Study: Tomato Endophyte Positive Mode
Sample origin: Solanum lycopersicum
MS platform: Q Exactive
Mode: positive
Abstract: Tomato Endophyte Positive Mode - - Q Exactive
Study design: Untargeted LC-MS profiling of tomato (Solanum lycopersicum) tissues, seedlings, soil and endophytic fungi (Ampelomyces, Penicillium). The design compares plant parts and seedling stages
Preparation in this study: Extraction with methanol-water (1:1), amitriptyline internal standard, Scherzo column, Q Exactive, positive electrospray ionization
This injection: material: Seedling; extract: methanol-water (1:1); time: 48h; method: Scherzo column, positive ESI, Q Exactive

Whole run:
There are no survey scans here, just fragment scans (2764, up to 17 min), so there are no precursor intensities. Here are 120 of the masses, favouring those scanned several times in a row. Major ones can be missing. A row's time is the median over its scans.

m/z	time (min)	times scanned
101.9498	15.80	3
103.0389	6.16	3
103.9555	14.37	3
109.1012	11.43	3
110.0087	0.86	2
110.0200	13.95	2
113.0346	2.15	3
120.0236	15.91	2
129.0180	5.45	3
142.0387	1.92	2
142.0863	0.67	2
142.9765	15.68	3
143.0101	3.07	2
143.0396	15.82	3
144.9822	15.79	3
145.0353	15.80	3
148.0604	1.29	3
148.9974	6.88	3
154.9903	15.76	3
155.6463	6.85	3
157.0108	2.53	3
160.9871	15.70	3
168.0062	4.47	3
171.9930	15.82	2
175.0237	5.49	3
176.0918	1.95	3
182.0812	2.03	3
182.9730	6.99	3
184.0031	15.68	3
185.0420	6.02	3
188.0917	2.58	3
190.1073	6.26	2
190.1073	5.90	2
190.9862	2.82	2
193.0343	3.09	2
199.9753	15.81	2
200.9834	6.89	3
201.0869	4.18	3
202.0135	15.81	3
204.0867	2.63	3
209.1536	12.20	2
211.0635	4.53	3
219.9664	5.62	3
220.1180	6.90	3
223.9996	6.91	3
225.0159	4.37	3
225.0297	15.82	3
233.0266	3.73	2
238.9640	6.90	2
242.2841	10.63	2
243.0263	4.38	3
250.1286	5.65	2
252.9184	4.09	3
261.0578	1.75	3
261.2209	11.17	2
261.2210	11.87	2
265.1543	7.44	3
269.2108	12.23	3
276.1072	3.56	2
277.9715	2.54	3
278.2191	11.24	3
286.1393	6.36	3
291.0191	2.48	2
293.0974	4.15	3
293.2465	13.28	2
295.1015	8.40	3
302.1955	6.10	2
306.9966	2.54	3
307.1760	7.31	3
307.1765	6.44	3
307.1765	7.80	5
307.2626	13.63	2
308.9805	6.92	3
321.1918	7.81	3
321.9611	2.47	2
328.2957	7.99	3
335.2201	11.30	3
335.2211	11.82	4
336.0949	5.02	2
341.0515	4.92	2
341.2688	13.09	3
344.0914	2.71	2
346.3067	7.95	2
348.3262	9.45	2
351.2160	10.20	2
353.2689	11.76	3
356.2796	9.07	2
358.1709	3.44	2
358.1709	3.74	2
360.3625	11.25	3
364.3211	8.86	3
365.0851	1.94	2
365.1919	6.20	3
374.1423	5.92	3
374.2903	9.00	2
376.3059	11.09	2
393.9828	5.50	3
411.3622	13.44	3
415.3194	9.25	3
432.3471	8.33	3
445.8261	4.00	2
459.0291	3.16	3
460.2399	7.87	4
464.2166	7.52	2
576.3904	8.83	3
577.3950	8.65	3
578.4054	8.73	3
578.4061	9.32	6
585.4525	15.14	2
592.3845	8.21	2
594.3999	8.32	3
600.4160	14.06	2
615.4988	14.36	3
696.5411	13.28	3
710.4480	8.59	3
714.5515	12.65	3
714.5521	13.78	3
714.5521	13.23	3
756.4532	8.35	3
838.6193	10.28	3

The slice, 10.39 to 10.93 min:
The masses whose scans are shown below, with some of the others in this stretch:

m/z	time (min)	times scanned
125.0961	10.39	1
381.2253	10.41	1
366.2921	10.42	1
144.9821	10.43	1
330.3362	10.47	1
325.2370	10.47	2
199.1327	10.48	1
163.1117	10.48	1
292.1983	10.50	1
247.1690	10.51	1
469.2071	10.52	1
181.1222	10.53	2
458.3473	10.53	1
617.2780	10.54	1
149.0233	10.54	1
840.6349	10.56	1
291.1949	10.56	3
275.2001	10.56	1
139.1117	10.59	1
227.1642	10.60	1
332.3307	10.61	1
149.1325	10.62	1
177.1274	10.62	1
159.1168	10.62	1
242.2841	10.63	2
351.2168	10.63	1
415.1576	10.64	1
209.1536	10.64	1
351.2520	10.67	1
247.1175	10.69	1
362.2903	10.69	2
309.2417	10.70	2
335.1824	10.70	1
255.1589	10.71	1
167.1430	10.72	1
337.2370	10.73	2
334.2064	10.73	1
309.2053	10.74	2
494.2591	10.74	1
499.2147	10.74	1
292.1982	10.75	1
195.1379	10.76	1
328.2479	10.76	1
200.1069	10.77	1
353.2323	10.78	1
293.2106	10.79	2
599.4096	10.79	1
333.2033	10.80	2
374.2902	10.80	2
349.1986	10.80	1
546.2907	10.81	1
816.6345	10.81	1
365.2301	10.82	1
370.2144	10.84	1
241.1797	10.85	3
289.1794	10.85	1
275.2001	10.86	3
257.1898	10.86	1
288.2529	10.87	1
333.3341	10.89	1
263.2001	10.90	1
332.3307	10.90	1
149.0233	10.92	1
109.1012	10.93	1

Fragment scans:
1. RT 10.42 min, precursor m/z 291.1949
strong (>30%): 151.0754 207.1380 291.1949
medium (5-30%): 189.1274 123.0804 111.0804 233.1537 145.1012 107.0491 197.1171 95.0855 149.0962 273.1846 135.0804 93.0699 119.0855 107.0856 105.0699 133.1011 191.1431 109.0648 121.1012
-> Ion formula C18H27O3+; adduct and structure open.
Annotated peaks: 93.0699 C7H9+ (loss of C11H18O3); 95.0855 C7H11+ (loss of C11H16O3); 105.0699 C8H9+ (loss of C10H18O3); 107.0491 C7H7O+ (loss of C11H20O2); 107.0856 C8H11+ (loss of C10H16O3); 109.0648 C7H9O+ (loss of C11H18O2); 111.0804 C7H11O+ (loss of C11H16O2); 119.0855 C9H11+ (loss of C9H16O3); 121.1012 C9H13+ (loss of C9H14O3); 123.0804 C8H11O+ (loss of C10H16O2); 133.1011 C10H13+ (loss of C8H14O3); 135.0804 C9H11O+ (loss of C9H16O2); 145.1012 C11H13+ (loss of C7H14O3); 149.0962 C10H13O+ (loss of C8H14O2); 151.0754 C9H11O2+ (loss of C9H16O); 189.1274 C13H17O+ (loss of C5H10O2); 191.1431 C13H19O+ (loss of C5H8O2); 197.1171 C11H17O3+ (loss of C7H10); 207.1380 C13H19O2+ (loss of C5H8O); 233.1537 C15H21O2+ (loss of C3H6O); 273.1846 C18H25O2+ (loss of H2O); 291.1949 precursor

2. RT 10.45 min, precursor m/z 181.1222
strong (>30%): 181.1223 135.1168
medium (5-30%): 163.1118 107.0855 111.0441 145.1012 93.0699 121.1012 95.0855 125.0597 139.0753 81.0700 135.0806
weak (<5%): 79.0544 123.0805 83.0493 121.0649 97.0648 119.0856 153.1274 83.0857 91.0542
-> Neutral formula C11H16O2 ([M+H]+); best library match Dihydroactinidiolide, SMILES CC1(C)CCCC2(C)OC(=O)C=C12.
Annotated peaks: 79.0544 C6H7+ (loss of C5H10O2); 81.0700 C6H9+ (loss of C5H8O2); 83.0857 C6H11+ (loss of C5H6O2); 91.0542 C7H7+ (loss of C4H10O2); 93.0699 C7H9+ (loss of C4H8O2); 95.0855 C7H11+ (loss of C4H6O2); 97.0648 C6H9O+ (loss of C5H8O); 107.0855 C8H11+ (loss of C3H6O2); 111.0441 C6H7O2+ (loss of C5H10); 119.0856 C9H11+ (loss of C2H6O2); 121.0649 C8H9O+ (loss of C3H8O); 121.1012 C9H13+ (loss of C2H4O2); 123.0805 C8H11O+ (loss of C3H6O); 125.0597 C7H9O2+ (loss of C4H8); 135.1168 C10H15+ (loss of CH2O2); 139.0753 C8H11O2+ (loss of C3H6); 145.1012 C11H13+ (loss of 2 H2O); 153.1274 C10H17O+ (loss of CO); 163.1118 C11H15O+ (loss of H2O); 181.1223 precursor

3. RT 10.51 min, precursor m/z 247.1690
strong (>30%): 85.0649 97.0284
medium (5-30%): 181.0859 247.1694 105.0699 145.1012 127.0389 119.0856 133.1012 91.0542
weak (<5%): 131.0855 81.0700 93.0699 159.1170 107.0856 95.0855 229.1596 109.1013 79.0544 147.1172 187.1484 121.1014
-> Ion formula C16H23O2+; adduct and structure open.
Annotated peaks: 81.0700 C6H9+ (loss of C10H14O2); 85.0649 C5H9O+ (loss of C11H14O); 91.0542 C7H7+ (loss of C9H16O2); 93.0699 C7H9+ (loss of C9H14O2); 97.0284 C5H5O2+ (loss of C11H18); 105.0699 C8H9+ (loss of C8H14O2); 119.0856 C9H11+ (loss of C7H12O2); 131.0855 C10H11+ (loss of C6H12O2); 133.1012 C10H13+ (loss of C6H10O2); 145.1012 C11H13+ (loss of C5H10O2); 247.1694 precursor

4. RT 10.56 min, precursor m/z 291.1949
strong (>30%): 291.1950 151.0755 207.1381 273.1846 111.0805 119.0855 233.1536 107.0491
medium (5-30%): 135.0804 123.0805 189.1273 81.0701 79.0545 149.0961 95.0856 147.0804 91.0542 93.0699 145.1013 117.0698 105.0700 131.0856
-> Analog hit: Dihydroartemisinin | CC1CCC2C(C)C(O)OC3OC4(C)CCC1C32OO4 | [M+H-2H2O]+ | delta +42.0470 | +C3H6. Ion formula C18H27O3+. The link is tentative.
Annotated peaks: 79.0545 C6H7+; 81.0701 C6H9+; 91.0542 C7H7+; 93.0699 C7H9+ (loss of C11H18O3); 95.0856 C7H11+ (loss of C11H16O3); 105.0700 C8H9+ (loss of C10H18O3); 117.0698 C9H9+ (loss of C9H18O3); 119.0855 C9H11+ (loss of C9H16O3); 123.0805 C8H11O+ (loss of C10H16O2); 131.0856 C10H11+ (loss of C8H16O3); 135.0804 C9H11O+ (loss of C9H16O2); 145.1013 C11H13+ (loss of C7H14O3); 147.0804 C10H11O+ (loss of C8H16O2); 149.0961 C10H13O+ (loss of C8H14O2); 151.0755 C9H11O2+ (loss of C9H16O); 189.1273 C13H17O+ (loss of C5H10O2); 233.1536 C15H21O2+ (loss of C3H6O); 273.1846 C18H25O2+ (loss of H2O); 291.1950 precursor

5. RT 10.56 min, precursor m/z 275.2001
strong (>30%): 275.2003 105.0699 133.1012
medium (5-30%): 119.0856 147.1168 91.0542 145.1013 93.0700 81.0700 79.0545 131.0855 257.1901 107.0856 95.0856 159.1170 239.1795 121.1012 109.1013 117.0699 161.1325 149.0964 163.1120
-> Ion formula C18H27O2+; adduct and structure open. Likely class: Fatty Acyls.
Annotated peaks: 79.0545 C6H7+ (loss of C12H20O2); 81.0700 C6H9+ (loss of C12H18O2); 91.0542 C7H7+ (loss of C11H20O2); 93.0700 C7H9+ (loss of C11H18O2); 95.0856 C7H11+ (loss of C11H16O2); 105.0699 C8H9+ (loss of C10H18O2); 107.0856 C8H11+ (loss of C10H16O2); 109.1013 C8H13+ (loss of C10H14O2); 117.0699 C9H9+ (loss of C9H18O2); 119.0856 C9H11+ (loss of C9H16O2); 121.1012 C9H13+ (loss of C9H14O2); 131.0855 C10H11+ (loss of C8H16O2); 133.1012 C10H13+ (loss of C8H14O2); 145.1013 C11H13+ (loss of C7H14O2); 147.1168 C11H15+ (loss of C7H12O2); 149.0964 C10H13O+ (loss of C8H14O); 159.1170 C12H15+ (loss of C6H12O2); 161.1325 C12H17+ (loss of C6H10O2); 163.1120 C11H15O+ (loss of C7H12O); 239.1795 C18H23+ (loss of 2 H2O); 257.1901 C18H25O+ (loss of H2O); 275.2003 precursor

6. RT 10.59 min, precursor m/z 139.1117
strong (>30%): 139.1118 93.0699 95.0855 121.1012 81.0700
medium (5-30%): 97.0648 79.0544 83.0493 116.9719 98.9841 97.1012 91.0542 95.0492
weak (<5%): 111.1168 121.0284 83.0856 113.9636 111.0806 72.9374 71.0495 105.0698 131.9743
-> Ion formula C9H15O+; adduct and structure open. Possibly formed in the source.
Annotated peaks: 71.0495 C4H7O+ (loss of C5H8); 79.0544 C6H7+ (loss of C3H8O); 81.0700 C6H9+ (loss of C3H6O); 83.0493 C5H7O+ (loss of C4H8); 83.0856 C6H11+ (loss of C3H4O); 91.0542 C7H7+; 93.0699 C7H9+ (loss of C2H6O); 95.0492 C6H7O+ (loss of C3H8); 95.0855 C7H11+ (loss of C2H4O); 97.0648 C6H9O+ (loss of C3H6); 97.1012 C7H13+ (loss of C2H2O); 111.0806 C7H11O+ (loss of C2H4); 111.1168 C8H15+ (loss of CO); 121.1012 C9H13+ (loss of H2O); 139.1118 precursor

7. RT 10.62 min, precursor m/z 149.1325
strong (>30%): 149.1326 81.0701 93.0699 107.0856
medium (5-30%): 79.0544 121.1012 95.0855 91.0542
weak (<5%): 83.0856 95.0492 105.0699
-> Ion formula C11H17+; adduct and structure open.
Annotated peaks: 79.0544 C6H7+ (loss of C5H10); 81.0701 C6H9+ (loss of C5H8); 83.0856 C6H11+ (loss of C5H6); 91.0542 C7H7+ (loss of C4H10); 93.0699 C7H9+ (loss of C4H8); 95.0855 C7H11+ (loss of C4H6); 105.0699 C8H9+ (loss of C3H8); 107.0856 C8H11+ (loss of C3H6); 121.1012 C9H13+ (loss of C2H4); 149.1326 precursor

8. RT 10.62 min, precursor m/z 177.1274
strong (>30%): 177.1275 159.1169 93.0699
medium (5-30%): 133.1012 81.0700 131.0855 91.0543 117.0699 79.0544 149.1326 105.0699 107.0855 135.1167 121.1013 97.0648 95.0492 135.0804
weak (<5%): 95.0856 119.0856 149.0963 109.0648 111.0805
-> Ion formula C12H17O+; adduct and structure open.
Annotated peaks: 79.0544 C6H7+ (loss of C6H10O); 81.0700 C6H9+ (loss of C6H8O); 91.0543 C7H7+ (loss of C5H10O); 93.0699 C7H9+ (loss of C5H8O); 95.0492 C6H7O+ (loss of C6H10); 95.0856 C7H11+ (loss of C5H6O); 97.0648 C6H9O+ (loss of C6H8); 105.0699 C8H9+ (loss of C4H8O); 107.0855 C8H11+ (loss of C4H6O); 109.0648 C7H9O+ (loss of C5H8); 111.0805 C7H11O+ (loss of C5H6); 117.0699 C9H9+ (loss of C3H8O); 119.0856 C9H11+ (loss of C3H6O); 121.1013 C9H13+ (loss of C3H4O); 131.0855 C10H11+ (loss of C2H6O); 133.1012 C10H13+ (loss of C2H4O); 135.0804 C9H11O+ (loss of C3H6); 135.1167 C10H15+ (loss of C2H2O); 149.0963 C10H13O+ (loss of C2H4); 149.1326 C11H17+ (loss of CO); 159.1169 C12H15+ (loss of H2O); 177.1275 precursor

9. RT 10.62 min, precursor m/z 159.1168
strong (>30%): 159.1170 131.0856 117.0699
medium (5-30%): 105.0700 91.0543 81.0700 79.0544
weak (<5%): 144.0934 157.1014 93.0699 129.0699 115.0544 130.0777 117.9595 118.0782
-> Ion formula C12H15+; adduct and structure open.
Annotated peaks: 79.0544 C6H7+ (loss of C6H8); 81.0700 C6H9+ (loss of C6H6); 91.0543 C7H7+ (loss of C5H8); 93.0699 C7H9+ (loss of C5H6); 105.0700 C8H9+ (loss of C4H6); 117.0699 C9H9+ (loss of C3H6); 131.0856 C10H11+ (loss of C2H4); 159.1170 precursor

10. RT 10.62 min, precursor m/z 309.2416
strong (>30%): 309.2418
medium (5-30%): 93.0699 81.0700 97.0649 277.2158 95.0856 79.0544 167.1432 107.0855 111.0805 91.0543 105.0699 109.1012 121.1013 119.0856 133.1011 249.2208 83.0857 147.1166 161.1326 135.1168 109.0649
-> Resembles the [M+H]+ spectrum of FA 18:2 (m/z 281.2475); the precursor differs by +CO. That gives C19H32O3 ([M+H]+). The scaffold is a hypothesis.
Annotated peaks: 79.0544 C6H7+; 81.0700 C6H9+; 83.0857 C6H11+; 91.0543 C7H7+; 93.0699 C7H9+; 95.0856 C7H11+; 97.0649 C6H9O+; 105.0699 C8H9+; 107.0855 C8H11+; 109.0649 C7H9O+; 109.1012 C8H13+; 111.0805 C7H11O+ (loss of C12H22O2); 119.0856 C9H11+ (loss of C10H22O3); 121.1013 C9H13+ (loss of C10H20O3); 133.1011 C10H13+ (loss of C9H20O3); 135.1168 C10H15+ (loss of C9H18O3); 147.1166 C11H15+ (loss of C8H18O3); 161.1326 C12H17+ (loss of C7H16O3); 309.2418 precursor

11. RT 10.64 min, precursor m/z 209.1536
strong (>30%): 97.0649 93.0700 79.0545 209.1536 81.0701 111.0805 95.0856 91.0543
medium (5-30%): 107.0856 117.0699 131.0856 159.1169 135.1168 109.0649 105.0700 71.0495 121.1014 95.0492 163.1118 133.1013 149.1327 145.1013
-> Ion formula C13H21O2+; adduct and structure open.
Annotated peaks: 71.0495 C4H7O+ (loss of C9H14O); 79.0545 C6H7+ (loss of C7H14O2); 81.0701 C6H9+ (loss of C7H12O2); 91.0543 C7H7+ (loss of C6H14O2); 93.0700 C7H9+ (loss of C6H12O2); 95.0492 C6H7O+ (loss of C7H14O); 95.0856 C7H11+ (loss of C6H10O2); 97.0649 C6H9O+ (loss of C7H12O); 105.0700 C8H9+ (loss of C5H12O2); 107.0856 C8H11+ (loss of C5H10O2); 109.0649 C7H9O+ (loss of C6H12O); 111.0805 C7H11O+ (loss of C6H10O); 121.1014 C9H13+ (loss of C4H8O2); 131.0856 C10H11+; 133.1013 C10H13+ (loss of C3H8O2); 135.1168 C10H15+ (loss of C3H6O2); 145.1013 C11H13+; 149.1327 C11H17+ (loss of C2H4O2); 159.1169 C12H15+; 163.1118 C11H15O+ (loss of C2H6O); 209.1536 precursor

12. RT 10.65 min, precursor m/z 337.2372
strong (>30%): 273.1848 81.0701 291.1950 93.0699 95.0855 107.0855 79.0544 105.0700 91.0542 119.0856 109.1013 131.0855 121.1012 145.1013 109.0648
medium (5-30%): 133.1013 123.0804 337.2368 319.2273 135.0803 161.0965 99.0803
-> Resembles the [M+H-H2O]+ spectrum of FA 18:3;O2 (m/z 293.2111); the precursor differs by +C2H4O. Ion formula C20H33O4+. The scaffold is a hypothesis.
Annotated peaks: 79.0544 C6H7+; 81.0701 C6H9+; 91.0542 C7H7+; 93.0699 C7H9+; 95.0855 C7H11+; 99.0803 C6H11O+; 105.0700 C8H9+; 107.0855 C8H11+; 109.0648 C7H9O+; 109.1013 C8H13+; 119.0856 C9H11+; 121.1012 C9H13+; 123.0804 C8H11O+; 131.0855 C10H11+; 133.1013 C10H13+; 135.0803 C9H11O+; 145.1013 C11H13+ (loss of C9H20O4); 161.0965 C11H13O+ (loss of C9H20O3); 319.2273 C20H31O3+ (loss of H2O); 337.2368 precursor

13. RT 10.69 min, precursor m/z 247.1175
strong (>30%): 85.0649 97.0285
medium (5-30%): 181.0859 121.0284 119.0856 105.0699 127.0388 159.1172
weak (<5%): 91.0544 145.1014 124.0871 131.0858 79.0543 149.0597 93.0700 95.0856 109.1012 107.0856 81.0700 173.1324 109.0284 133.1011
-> Ion formula C11H19O6+; adduct and structure open.
Annotated peaks: 79.0543 C6H7+ (loss of C5H12O6); 85.0649 C5H9O+ (loss of C6H10O5); 91.0544 C7H7+; 97.0285 C5H5O2+ (loss of C6H14O4); 105.0699 C8H9+; 119.0856 C9H11+; 121.0284 C7H5O2+; 127.0388 C6H7O3+ (loss of C5H12O3); 131.0858 C10H11+; 181.0859 C10H13O3+

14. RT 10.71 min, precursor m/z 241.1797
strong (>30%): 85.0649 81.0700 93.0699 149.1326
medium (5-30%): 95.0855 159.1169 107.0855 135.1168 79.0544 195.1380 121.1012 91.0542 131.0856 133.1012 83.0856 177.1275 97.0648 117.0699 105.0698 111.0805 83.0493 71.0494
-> Ion formula C14H25O3+; adduct and structure open.
Annotated peaks: 71.0494 C4H7O+ (loss of C10H18O2); 79.0544 C6H7+ (loss of C8H18O3); 81.0700 C6H9+ (loss of C8H16O3); 83.0493 C5H7O+ (loss of C9H18O2); 83.0856 C6H11+ (loss of C8H14O3); 85.0649 C5H9O+ (loss of C9H16O2); 91.0542 C7H7+; 93.0699 C7H9+ (loss of C7H16O3); 95.0855 C7H11+ (loss of C7H14O3); 97.0648 C6H9O+ (loss of C8H16O2); 105.0698 C8H9+; 107.0855 C8H11+ (loss of C6H14O3); 111.0805 C7H11O+ (loss of C7H14O2); 117.0699 C9H9+; 121.1012 C9H13+ (loss of C5H12O3); 131.0856 C10H11+; 135.1168 C10H15+ (loss of C4H10O3); 149.1326 C11H17+ (loss of C3H8O3); 159.1169 C12H15+; 177.1275 C12H17O+; 195.1380 C12H19O2+ (loss of C2H6O)

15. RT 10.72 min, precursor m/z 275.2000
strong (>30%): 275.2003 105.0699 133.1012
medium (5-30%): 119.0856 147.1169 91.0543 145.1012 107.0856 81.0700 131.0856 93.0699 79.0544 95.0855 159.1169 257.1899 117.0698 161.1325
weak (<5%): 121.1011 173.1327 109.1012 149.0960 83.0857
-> Ion formula C18H27O2+; adduct and structure open. Likely class: Fatty Acyls.
Annotated peaks: 79.0544 C6H7+ (loss of C12H20O2); 81.0700 C6H9+ (loss of C12H18O2); 83.0857 C6H11+ (loss of C12H16O2); 91.0543 C7H7+ (loss of C11H20O2); 93.0699 C7H9+ (loss of C11H18O2); 95.0855 C7H11+ (loss of C11H16O2); 105.0699 C8H9+ (loss of C10H18O2); 107.0856 C8H11+ (loss of C10H16O2); 109.1012 C8H13+ (loss of C10H14O2); 117.0698 C9H9+ (loss of C9H18O2); 119.0856 C9H11+ (loss of C9H16O2); 121.1011 C9H13+ (loss of C9H14O2); 131.0856 C10H11+ (loss of C8H16O2); 133.1012 C10H13+ (loss of C8H14O2); 145.1012 C11H13+ (loss of C7H14O2); 147.1169 C11H15+ (loss of C7H12O2); 149.0960 C10H13O+ (loss of C8H14O); 159.1169 C12H15+ (loss of C6H12O2); 161.1325 C12H17+ (loss of C6H10O2); 173.1327 C13H17+ (loss of C5H10O2); 257.1899 C18H25O+ (loss of H2O); 275.2003 precursor

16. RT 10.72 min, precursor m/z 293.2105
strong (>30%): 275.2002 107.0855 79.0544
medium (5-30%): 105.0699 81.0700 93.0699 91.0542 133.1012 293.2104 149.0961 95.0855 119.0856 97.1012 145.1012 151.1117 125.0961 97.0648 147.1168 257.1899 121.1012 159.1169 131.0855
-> Ion formula C18H29O3+; adduct and structure open.
Annotated peaks: 79.0544 C6H7+; 81.0700 C6H9+; 91.0542 C7H7+; 93.0699 C7H9+; 95.0855 C7H11+ (loss of C11H18O3); 97.0648 C6H9O+ (loss of C12H20O2); 97.1012 C7H13+ (loss of C11H16O3); 105.0699 C8H9+ (loss of C10H20O3); 107.0855 C8H11+ (loss of C10H18O3); 119.0856 C9H11+ (loss of C9H18O3); 121.1012 C9H13+ (loss of C9H16O3); 125.0961 C8H13O+ (loss of C10H16O2); 131.0855 C10H11+ (loss of C8H18O3); 133.1012 C10H13+ (loss of C8H16O3); 145.1012 C11H13+ (loss of C7H16O3); 147.1168 C11H15+ (loss of C7H14O3); 149.0961 C10H13O+ (loss of C8H16O2); 151.1117 C10H15O+ (loss of C8H14O2); 159.1169 C12H15+ (loss of C6H14O3); 257.1899 C18H25O+ (loss of 2 H2O); 275.2002 C18H27O2+ (loss of H2O); 293.2104 precursor

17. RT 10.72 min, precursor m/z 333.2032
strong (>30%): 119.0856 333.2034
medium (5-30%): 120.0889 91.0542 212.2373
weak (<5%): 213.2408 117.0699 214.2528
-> C18H30NaO4+; most likely C18H30O4 as [M+Na]+. No structure assigned.
Annotated peaks: 91.0542 C7H7+; 119.0856 C9H11+; 333.2034 precursor

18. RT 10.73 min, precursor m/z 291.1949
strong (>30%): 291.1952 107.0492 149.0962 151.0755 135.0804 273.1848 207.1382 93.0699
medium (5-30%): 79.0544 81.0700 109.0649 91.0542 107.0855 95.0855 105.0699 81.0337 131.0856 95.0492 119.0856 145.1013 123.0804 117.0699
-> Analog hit: FA 18:4+1O | CCC=CCC1C(=O)C=CC1CCCCCCCC(=O)O | [M+H-H2O]+ | delta +15.9949 | +O. That gives C18H27O3+. Treat the relationship as a lead only.
Annotated peaks: 79.0544 C6H7+; 81.0700 C6H9+; 91.0542 C7H7+; 93.0699 C7H9+ (loss of C11H18O3); 95.0492 C6H7O+ (loss of C12H20O2); 95.0855 C7H11+ (loss of C11H16O3); 105.0699 C8H9+ (loss of C10H18O3); 107.0492 C7H7O+ (loss of C11H20O2); 107.0855 C8H11+ (loss of C10H16O3); 109.0649 C7H9O+ (loss of C11H18O2); 117.0699 C9H9+ (loss of C9H18O3); 119.0856 C9H11+ (loss of C9H16O3); 123.0804 C8H11O+ (loss of C10H16O2); 131.0856 C10H11+ (loss of C8H16O3); 135.0804 C9H11O+ (loss of C9H16O2); 145.1013 C11H13+ (loss of C7H14O3); 149.0962 C10H13O+ (loss of C8H14O2); 151.0755 C9H11O2+ (loss of C9H16O); 207.1382 C13H19O2+ (loss of C5H8O); 273.1848 C18H25O2+ (loss of H2O); 291.1952 precursor

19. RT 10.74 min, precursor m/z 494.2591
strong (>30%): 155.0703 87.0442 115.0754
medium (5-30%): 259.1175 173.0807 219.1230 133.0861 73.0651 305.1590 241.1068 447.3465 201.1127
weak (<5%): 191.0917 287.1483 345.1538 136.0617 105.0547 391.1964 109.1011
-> C22H40NO11+; most likely C22H36O11 as [M+NH4]+. No structure assigned. Likely class: Carboxylic acids and derivatives.
Structure candidates for C22H36O11 [M+NH4]+, most likely first: CCOC(=O)CC(C)OC(=O)CC(C)OC(=O)CC(C)OC(=O)CC(C)OC(=O)CC(C)O (in silico): 18%; other: 82%
Annotated peaks: 73.0651 C4H9O+; 87.0442 C4H7O2+; 115.0754 C6H11O2+; 133.0861 C6H13O3+; 155.0703 C8H11O3+; 173.0807 C8H13O4+; 191.0917 C8H15O5+; 201.1127 C10H17O4+; 219.1230 C10H19O5+; 241.1068 C12H17O5+; 259.1175 C12H19O6+; 287.1483 C14H23O6+; 305.1590 C14H25O7+ (loss of C8H15NO4)

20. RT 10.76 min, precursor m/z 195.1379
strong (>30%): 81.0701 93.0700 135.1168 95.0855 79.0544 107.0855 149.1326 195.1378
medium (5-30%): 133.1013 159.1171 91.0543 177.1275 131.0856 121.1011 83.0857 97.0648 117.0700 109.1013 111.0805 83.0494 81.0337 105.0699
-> Ion formula C12H19O2+; adduct and structure open. Possibly formed in the source.
Annotated peaks: 79.0544 C6H7+ (loss of C6H12O2); 81.0337 C5H5O+ (loss of C7H14O); 81.0701 C6H9+ (loss of C6H10O2); 83.0494 C5H7O+ (loss of C7H12O); 83.0857 C6H11+ (loss of C6H8O2); 91.0543 C7H7+ (loss of C5H12O2); 93.0700 C7H9+ (loss of C5H10O2); 95.0855 C7H11+ (loss of C5H8O2); 97.0648 C6H9O+ (loss of C6H10O); 105.0699 C8H9+ (loss of C4H10O2); 107.0855 C8H11+ (loss of C4H8O2); 109.1013 C8H13+ (loss of C4H6O2); 111.0805 C7H11O+ (loss of C5H8O); 117.0700 C9H9+; 121.1011 C9H13+ (loss of C3H6O2); 131.0856 C10H11+; 133.1013 C10H13+ (loss of C2H6O2); 135.1168 C10H15+ (loss of C2H4O2); 149.1326 C11H17+ (loss of CH2O2); 159.1171 C12H15+ (loss of 2 H2O); 177.1275 C12H17O+ (loss of H2O); 195.1378 precursor

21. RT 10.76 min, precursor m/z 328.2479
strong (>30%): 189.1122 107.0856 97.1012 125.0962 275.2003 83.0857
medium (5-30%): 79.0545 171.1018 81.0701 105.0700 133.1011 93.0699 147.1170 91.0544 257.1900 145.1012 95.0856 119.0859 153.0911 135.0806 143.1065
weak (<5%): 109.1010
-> Elutes with scan 17, and the two masses fit one molecule, C18H30O4, as [M+Na]+ there and [M+NH4]+ here. So this ion is probably C18H34NO4+.
Annotated peaks: 79.0545 C6H7+; 81.0701 C6H9+; 83.0857 C6H11+; 91.0544 C7H7+; 93.0699 C7H9+; 95.0856 C7H11+; 97.1012 C7H13+; 105.0700 C8H9+; 107.0856 C8H11+; 109.1010 C8H13+; 119.0859 C9H11+; 125.0962 C8H13O+; 133.1011 C10H13+; 135.0806 C9H11O+; 143.1065 C8H15O2+ (loss of C10H19NO2); 145.1012 C11H13+; 147.1170 C11H15+; 153.0911 C9H13O2+ (loss of C9H21NO2); 171.1018 C9H15O3+ (loss of C9H19NO); 189.1122 C9H17O4+ (loss of C9H17N); 257.1900 C18H25O+; 275.2003 C18H27O2+ (loss of 2 H2O + NH3)

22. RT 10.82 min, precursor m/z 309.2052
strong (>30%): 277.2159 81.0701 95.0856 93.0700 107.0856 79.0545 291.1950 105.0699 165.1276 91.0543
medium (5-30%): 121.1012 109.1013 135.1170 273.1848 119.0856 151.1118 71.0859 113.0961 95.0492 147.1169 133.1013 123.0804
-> Level 3: related to FA 18:3;O, with +O -H2 (+13.9793 Da). Formula C18H28O4, [M+H]+. Suggests CH2 oxidized to a carbonyl. The formula is firmer than the structure.
Annotated peaks: 71.0859 C5H11+; 79.0545 C6H7+; 81.0701 C6H9+; 91.0543 C7H7+; 93.0700 C7H9+; 95.0492 C6H7O+; 95.0856 C7H11+; 105.0699 C8H9+; 107.0856 C8H11+; 109.1013 C8H13+; 113.0961 C7H13O+ (loss of C11H16O3); 119.0856 C9H11+ (loss of C9H18O4); 121.1012 C9H13+ (loss of C9H16O4); 123.0804 C8H11O+ (loss of C10H18O3); 133.1013 C10H13+ (loss of C8H16O4); 135.1170 C10H15+ (loss of C8H14O4); 147.1169 C11H15+ (loss of C7H14O4); 151.1118 C10H15O+ (loss of C8H14O3); 165.1276 C11H17O+ (loss of C7H12O3); 291.1950 C18H27O3+ (loss of H2O)

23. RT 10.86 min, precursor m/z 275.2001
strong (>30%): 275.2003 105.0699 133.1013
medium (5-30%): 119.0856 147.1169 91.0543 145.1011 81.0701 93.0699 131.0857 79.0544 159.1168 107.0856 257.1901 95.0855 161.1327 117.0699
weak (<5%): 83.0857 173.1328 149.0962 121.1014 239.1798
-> Ion formula C18H27O2+; adduct and structure open. Likely class: Fatty Acyls.
Annotated peaks: 79.0544 C6H7+ (loss of C12H20O2); 81.0701 C6H9+ (loss of C12H18O2); 83.0857 C6H11+ (loss of C12H16O2); 91.0543 C7H7+ (loss of C11H20O2); 93.0699 C7H9+ (loss of C11H18O2); 95.0855 C7H11+ (loss of C11H16O2); 105.0699 C8H9+ (loss of C10H18O2); 107.0856 C8H11+ (loss of C10H16O2); 117.0699 C9H9+ (loss of C9H18O2); 119.0856 C9H11+ (loss of C9H16O2); 121.1014 C9H13+ (loss of C9H14O2); 131.0857 C10H11+ (loss of C8H16O2); 133.1013 C10H13+ (loss of C8H14O2); 145.1011 C11H13+ (loss of C7H14O2); 147.1169 C11H15+ (loss of C7H12O2); 149.0962 C10H13O+ (loss of C8H14O); 159.1168 C12H15+ (loss of C6H12O2); 161.1327 C12H17+ (loss of C6H10O2); 173.1328 C13H17+ (loss of C5H10O2); 239.1798 C18H23+ (loss of 2 H2O); 257.1901 C18H25O+ (loss of H2O); 275.2003 precursor

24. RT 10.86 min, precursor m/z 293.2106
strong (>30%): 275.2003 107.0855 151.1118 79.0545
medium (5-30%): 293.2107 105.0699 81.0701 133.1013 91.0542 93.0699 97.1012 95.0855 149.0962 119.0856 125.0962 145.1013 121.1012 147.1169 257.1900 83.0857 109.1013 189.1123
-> Ion formula C18H29O3+; adduct and structure open. Likely class: Fatty Acyls.
Annotated peaks: 79.0545 C6H7+; 81.0701 C6H9+; 83.0857 C6H11+; 91.0542 C7H7+; 93.0699 C7H9+; 95.0855 C7H11+ (loss of C11H18O3); 97.1012 C7H13+ (loss of C11H16O3); 105.0699 C8H9+ (loss of C10H20O3); 107.0855 C8H11+ (loss of C10H18O3); 109.1013 C8H13+ (loss of C10H16O3); 119.0856 C9H11+ (loss of C9H18O3); 121.1012 C9H13+ (loss of C9H16O3); 125.0962 C8H13O+ (loss of C10H16O2); 133.1013 C10H13+ (loss of C8H16O3); 145.1013 C11H13+ (loss of C7H16O3); 147.1169 C11H15+ (loss of C7H14O3); 149.0962 C10H13O+ (loss of C8H16O2); 151.1118 C10H15O+ (loss of C8H14O2); 257.1900 C18H25O+ (loss of 2 H2O); 275.2003 C18H27O2+ (loss of H2O); 293.2107 precursor

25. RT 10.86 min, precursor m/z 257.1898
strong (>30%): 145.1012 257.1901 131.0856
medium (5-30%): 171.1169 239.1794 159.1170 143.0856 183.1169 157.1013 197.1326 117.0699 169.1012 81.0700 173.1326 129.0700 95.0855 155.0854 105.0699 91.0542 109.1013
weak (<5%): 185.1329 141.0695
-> Ion formula C18H25O+; adduct and structure open.
Annotated peaks: 81.0700 C6H9+ (loss of C12H16O); 91.0542 C7H7+ (loss of C11H18O); 95.0855 C7H11+ (loss of C11H14O); 105.0699 C8H9+ (loss of C10H16O); 109.1013 C8H13+ (loss of C10H12O); 117.0699 C9H9+ (loss of C9H16O); 129.0700 C10H9+ (loss of C8H16O); 131.0856 C10H11+ (loss of C8H14O); 141.0695 C11H9+ (loss of C7H16O); 143.0856 C11H11+ (loss of C7H14O); 145.1012 C11H13+ (loss of C7H12O); 155.0854 C12H11+ (loss of C6H14O); 157.1013 C12H13+ (loss of C6H12O); 159.1170 C12H15+ (loss of C6H10O); 169.1012 C13H13+ (loss of C5H12O); 171.1169 C13H15+ (loss of C5H10O); 173.1326 C13H17+ (loss of C5H8O); 183.1169 C14H15+ (loss of C4H10O); 185.1329 C14H17+ (loss of C4H8O); 197.1326 C15H17+ (loss of C3H8O); 239.1794 C18H23+ (loss of H2O); 257.1901 precursor

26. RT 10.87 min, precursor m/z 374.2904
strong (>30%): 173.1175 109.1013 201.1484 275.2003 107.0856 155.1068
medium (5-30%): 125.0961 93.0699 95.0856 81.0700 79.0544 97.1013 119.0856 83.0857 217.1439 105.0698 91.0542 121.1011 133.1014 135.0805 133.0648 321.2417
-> C20H40NO5+; most likely C20H36O5 as [M+NH4]+. No structure assigned.
Annotated peaks: 79.0544 C6H7+; 81.0700 C6H9+; 83.0857 C6H11+; 91.0542 C7H7+; 93.0699 C7H9+; 95.0856 C7H11+; 97.1013 C7H13+; 105.0698 C8H9+; 107.0856 C8H11+; 109.1013 C8H13+; 119.0856 C9H11+; 121.1011 C9H13+; 125.0961 C8H13O+; 133.0648 C9H9O+; 133.1014 C10H13+; 135.0805 C9H11O+; 155.1068 C9H15O2+; 173.1175 C9H17O3+; 201.1484 C11H21O3+ (loss of C9H19NO2); 217.1439 C11H21O4+ (loss of C9H19NO); 275.2003 C18H27O2+; 321.2417 C20H33O3+ (loss of 2 H2O + NH3)

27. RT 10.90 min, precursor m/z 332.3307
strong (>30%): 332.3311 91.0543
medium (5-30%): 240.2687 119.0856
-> [M]+ of C23H42N: Benzyl-dimethyl-tetradecylammonium, CCCCCCCCCCCCCC[N+](C)(C)Cc1ccccc1, or an isomer much like it. Likely class: Benzene and substituted derivatives.
Annotated peaks: 91.0543 C7H7+; 119.0856 C9H11+; 240.2687 C16H34N+ (loss of C7H8); 332.3311 precursor

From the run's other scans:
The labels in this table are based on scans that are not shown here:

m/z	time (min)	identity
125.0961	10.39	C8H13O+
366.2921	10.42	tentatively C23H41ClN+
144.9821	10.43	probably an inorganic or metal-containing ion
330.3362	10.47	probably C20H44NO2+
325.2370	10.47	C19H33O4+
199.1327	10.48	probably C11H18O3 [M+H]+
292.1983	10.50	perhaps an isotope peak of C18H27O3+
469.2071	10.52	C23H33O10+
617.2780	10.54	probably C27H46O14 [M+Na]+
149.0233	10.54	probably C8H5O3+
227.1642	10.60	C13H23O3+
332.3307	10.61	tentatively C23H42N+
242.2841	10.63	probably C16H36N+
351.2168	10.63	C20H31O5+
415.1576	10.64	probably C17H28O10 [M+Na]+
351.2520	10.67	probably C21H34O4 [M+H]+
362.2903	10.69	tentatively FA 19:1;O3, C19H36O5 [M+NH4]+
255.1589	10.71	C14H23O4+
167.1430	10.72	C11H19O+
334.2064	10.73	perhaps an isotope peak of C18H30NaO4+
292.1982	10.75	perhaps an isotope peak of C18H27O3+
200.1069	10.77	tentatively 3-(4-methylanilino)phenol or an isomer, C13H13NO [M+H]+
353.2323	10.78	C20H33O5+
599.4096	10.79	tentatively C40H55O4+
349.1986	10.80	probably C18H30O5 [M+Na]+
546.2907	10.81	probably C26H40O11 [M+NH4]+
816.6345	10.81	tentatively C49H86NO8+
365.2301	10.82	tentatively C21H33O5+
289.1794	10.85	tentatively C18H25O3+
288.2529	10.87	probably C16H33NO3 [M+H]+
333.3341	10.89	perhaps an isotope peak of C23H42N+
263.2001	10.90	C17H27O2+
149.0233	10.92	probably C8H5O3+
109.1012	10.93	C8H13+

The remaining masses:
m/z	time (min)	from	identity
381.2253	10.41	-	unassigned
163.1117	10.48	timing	probably [M+H-2H2O]+ of the molecule that gives 199.1327 (C11H18O3)
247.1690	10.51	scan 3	C16H23O2+
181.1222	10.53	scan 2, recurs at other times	putatively Dihydroactinidiolide, C11H16O2 [M+H]+ (perhaps background, or a peak's tail)
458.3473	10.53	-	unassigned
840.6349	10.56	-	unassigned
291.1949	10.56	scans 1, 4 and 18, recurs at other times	C18H27O3+ (perhaps background, or a peak's tail)
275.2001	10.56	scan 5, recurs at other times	C18H27O2+ (perhaps background, or a peak's tail)
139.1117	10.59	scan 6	C9H15O+
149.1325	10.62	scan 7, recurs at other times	C11H17+ (perhaps background, or a peak's tail)
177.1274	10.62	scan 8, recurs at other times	C12H17O+ (perhaps background, or a peak's tail)
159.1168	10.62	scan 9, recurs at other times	C12H15+ (perhaps background, or a peak's tail)
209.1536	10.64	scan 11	C13H21O2+
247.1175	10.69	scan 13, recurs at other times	C11H19O6+ (perhaps background, or a peak's tail)
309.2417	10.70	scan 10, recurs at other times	probably C19H32O3 [M+H]+ (perhaps background, or a peak's tail)
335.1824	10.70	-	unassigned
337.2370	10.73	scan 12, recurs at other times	C20H33O4+ (perhaps background, or a peak's tail)
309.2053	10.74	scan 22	probably C18H28O4 [M+H]+
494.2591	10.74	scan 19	probably C22H36O11 [M+NH4]+
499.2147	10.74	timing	probably [M+Na]+ of the molecule that gives 494.2591 (C22H36O11)
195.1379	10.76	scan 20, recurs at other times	C12H19O2+ (perhaps background, or a peak's tail)
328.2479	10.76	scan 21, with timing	probably [M+NH4]+ of the molecule that gives 333.2033 (C18H30O4)
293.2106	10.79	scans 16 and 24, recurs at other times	C18H29O3+ (perhaps background, or a peak's tail)
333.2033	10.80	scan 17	probably C18H30O4 [M+Na]+
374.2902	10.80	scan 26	probably C20H36O5 [M+NH4]+
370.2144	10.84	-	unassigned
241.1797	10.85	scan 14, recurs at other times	C14H25O3+ (perhaps background, or a peak's tail)
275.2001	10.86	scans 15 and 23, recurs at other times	C18H27O2+ (perhaps background, or a peak's tail)
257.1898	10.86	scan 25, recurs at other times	C18H25O+ (perhaps background, or a peak's tail)
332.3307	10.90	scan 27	Benzyl-dimethyl-tetradecylammonium or an isomer, C23H42N [M]+, usually a lab contaminant

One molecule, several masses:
- At 10.48 min, 2 masses probably come from one molecule, C11H18O3: 199.1327 [M+H]+ and 163.1117 [M+H-2H2O]+.
- At 10.74 min, 2 masses probably come from one molecule, C22H36O11: 494.2591 [M+NH4]+ and 499.2147 [M+Na]+.
- At 10.80 min, 2 masses probably come from one molecule, C18H30O4: 333.2033 [M+Na]+ and 328.2479 [M+NH4]+.